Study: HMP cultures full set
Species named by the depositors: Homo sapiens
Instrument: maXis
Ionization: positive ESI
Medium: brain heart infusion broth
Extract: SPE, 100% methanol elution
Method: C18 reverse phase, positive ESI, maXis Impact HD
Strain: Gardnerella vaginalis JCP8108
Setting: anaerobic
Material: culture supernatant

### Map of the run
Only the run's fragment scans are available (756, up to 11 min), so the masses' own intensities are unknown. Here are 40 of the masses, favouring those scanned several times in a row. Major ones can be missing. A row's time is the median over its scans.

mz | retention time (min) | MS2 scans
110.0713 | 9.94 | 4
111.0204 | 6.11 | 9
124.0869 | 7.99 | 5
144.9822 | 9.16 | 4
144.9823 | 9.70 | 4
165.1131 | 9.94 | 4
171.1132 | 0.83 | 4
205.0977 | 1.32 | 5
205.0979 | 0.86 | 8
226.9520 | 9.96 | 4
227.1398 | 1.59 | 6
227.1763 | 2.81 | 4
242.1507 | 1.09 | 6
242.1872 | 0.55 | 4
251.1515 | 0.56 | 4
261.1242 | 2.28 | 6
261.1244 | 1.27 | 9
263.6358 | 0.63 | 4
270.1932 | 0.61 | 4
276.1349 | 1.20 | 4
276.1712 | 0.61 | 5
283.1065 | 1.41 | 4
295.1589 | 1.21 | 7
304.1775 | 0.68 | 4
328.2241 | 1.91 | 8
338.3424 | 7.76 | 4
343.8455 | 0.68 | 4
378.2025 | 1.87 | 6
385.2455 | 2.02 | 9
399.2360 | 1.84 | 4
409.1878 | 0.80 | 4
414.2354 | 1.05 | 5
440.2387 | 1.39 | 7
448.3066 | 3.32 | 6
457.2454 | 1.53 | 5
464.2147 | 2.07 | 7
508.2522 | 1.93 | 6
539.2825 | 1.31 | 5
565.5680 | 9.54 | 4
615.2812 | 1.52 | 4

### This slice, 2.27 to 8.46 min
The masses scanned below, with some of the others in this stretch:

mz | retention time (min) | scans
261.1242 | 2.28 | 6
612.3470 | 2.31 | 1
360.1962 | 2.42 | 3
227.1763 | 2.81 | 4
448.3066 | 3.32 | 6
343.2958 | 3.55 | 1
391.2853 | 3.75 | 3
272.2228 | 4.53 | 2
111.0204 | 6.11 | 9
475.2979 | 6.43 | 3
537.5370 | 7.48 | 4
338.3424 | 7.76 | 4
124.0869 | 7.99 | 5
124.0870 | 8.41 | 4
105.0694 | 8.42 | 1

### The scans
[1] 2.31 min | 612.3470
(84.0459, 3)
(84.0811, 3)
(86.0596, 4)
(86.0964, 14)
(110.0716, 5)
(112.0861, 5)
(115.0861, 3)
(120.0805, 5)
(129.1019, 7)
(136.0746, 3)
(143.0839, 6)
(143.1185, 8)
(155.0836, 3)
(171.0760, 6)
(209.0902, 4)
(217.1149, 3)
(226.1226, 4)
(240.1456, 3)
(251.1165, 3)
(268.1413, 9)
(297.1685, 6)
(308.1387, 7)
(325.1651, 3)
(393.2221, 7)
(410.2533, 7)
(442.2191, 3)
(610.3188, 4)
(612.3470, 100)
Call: C26H46N9O8+; most likely C26H45N9O8 as [M+H]+. No structure assigned. Estimated probability 0.95. Likely class: Polypeptides.
Fragment ions:
- 84.0811: C5H10N+
- 86.0596: C4H8NO+
- 86.0964: C5H12N+
- 110.0716: C5H8N3+
- 112.0861: C5H10N3+
- 115.0861: C5H11N2O+
- 129.1019: C6H13N2O+
- 136.0746: C6H8N4+•
- 143.1185: C7H15N2O+
- 171.0760: C7H11N2O3+
- 226.1226: C15H16NO+
- 612.3470: C26H46N9O8+ precursor

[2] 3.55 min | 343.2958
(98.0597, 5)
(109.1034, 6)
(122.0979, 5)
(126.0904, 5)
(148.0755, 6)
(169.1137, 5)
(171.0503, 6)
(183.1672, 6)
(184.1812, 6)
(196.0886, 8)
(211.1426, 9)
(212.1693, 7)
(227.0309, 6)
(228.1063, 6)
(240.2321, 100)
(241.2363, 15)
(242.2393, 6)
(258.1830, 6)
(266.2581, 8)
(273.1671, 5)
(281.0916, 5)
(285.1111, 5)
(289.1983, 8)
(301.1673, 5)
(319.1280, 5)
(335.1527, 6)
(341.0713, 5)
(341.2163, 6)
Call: The ion is C19H39N2O3+. Estimated probability 0.99. Likely class: Carboxylic acids and derivatives.
Fragment ions:
- 98.0597: C5H8NO+
- 126.0904: C7H12NO+
- 148.0755: C9H10NO+
- 240.2321: C15H30NO+

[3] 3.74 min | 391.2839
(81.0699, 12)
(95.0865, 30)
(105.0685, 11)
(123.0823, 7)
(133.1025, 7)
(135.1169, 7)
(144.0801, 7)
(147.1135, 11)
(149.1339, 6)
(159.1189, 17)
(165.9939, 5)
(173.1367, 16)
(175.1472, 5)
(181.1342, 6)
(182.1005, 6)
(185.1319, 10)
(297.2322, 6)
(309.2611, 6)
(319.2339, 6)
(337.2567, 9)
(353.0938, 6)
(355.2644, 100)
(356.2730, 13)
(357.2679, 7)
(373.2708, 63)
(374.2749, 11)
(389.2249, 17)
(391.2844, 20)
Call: The ion is C24H39O4+. Estimated probability 1.00. Likely class: Steroids and steroid derivatives.
Fragment ions:
- 81.0699: C6H9+
- 95.0865: C7H11+
- 133.1025: C10H13+
- 135.1169: C10H15+
- 149.1339: C11H17+
- 175.1472: C13H19+
- 185.1319: C14H17+
- 355.2644: C24H35O2+ (loss of 2 H2O)
- 356.2730: C24H36O2+•
- 391.2844: C24H39O4+ precursor

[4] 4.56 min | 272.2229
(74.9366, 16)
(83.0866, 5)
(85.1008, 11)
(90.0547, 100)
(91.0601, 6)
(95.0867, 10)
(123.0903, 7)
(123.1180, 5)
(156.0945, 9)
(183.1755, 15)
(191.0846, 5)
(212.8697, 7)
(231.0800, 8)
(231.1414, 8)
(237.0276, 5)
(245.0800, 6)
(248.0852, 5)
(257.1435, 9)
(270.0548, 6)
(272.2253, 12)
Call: C15H30NO3+; most likely C15H29NO3 as [M+H]+. No structure assigned. Estimated probability 0.94. Likely class: Carboxylic acids and derivatives.
Fragment ions:
- 83.0866: C6H11+
- 85.1008: C6H13+
- 90.0547: C3H8NO2+
- 95.0867: C7H11+
- 123.1180: C9H15+
- 183.1755: C12H23O+ (loss of C3H7NO2)
- 272.2253: C15H30NO3+ precursor

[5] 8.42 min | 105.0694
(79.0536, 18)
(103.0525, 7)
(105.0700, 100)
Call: The ion is C8H9+. Estimated probability 1.00.
Candidates for C8H10O [M+H-H2O]+, with the chance of each:
- 1-Phenylethanol, CC(O)c1ccccc1 (0.25)
- 1-ethenylcyclohexa-2,4-dien-1-ol, C=CC1(O)C=CC=CC1 (0.04)
- something else (0.71)
Fragment ions:
- 79.0536: C6H7+ (loss of C2H2)
- 105.0700: C8H9+ precursor

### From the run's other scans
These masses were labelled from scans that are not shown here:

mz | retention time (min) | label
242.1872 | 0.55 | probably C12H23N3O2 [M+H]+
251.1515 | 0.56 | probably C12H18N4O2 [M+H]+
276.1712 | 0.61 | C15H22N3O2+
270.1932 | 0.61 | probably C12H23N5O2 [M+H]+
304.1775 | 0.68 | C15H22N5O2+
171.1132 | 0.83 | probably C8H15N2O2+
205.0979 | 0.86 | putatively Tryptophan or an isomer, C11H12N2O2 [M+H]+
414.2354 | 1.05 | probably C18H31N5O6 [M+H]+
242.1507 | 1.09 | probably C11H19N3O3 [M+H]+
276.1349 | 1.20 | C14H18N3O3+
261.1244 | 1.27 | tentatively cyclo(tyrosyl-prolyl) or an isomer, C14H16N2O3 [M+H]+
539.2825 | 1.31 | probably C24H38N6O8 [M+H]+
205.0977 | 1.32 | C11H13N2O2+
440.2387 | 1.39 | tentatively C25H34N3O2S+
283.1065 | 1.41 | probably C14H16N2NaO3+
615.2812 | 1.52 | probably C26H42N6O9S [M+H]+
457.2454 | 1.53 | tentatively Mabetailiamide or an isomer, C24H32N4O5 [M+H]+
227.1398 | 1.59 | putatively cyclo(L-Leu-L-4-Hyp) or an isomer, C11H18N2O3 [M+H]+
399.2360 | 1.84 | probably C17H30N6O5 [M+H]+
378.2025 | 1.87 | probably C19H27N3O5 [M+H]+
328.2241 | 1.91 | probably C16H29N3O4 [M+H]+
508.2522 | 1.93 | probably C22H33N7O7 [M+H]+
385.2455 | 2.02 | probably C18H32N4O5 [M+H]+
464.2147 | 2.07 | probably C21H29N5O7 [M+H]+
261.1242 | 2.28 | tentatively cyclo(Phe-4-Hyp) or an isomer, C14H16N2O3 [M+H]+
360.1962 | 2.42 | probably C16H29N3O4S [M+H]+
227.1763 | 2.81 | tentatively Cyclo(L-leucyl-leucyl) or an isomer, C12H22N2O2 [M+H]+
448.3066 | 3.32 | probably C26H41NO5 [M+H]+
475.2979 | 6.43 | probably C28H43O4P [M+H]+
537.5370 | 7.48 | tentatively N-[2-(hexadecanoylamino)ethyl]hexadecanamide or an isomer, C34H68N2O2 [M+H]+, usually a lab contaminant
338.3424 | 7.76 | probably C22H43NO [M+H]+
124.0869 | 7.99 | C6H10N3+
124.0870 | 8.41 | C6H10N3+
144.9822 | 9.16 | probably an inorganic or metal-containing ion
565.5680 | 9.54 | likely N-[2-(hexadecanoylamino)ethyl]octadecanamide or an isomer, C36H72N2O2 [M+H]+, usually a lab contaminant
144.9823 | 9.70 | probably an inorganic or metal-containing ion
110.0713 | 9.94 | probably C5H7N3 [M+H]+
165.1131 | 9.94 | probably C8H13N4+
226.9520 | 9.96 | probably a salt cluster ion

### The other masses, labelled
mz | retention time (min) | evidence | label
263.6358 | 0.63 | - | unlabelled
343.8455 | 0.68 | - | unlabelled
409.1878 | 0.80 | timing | probably [2M+H]+ of the molecule that gives 205.0979 (putatively Tryptophan or an isomer)
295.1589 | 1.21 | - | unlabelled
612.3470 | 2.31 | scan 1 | probably C26H45N9O8 [M+H]+
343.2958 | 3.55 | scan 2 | C19H39N2O3+
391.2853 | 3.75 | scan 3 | C24H39O4+
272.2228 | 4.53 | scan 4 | probably C15H29NO3 [M+H]+
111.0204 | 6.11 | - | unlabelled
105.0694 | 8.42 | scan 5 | C8H9+

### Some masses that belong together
- At 0.86 min, 2 masses probably come from one molecule, putatively Tryptophan or an isomer (C11H12N2O2): 205.0979 [M+H]+ and 409.1878 [2M+H]+.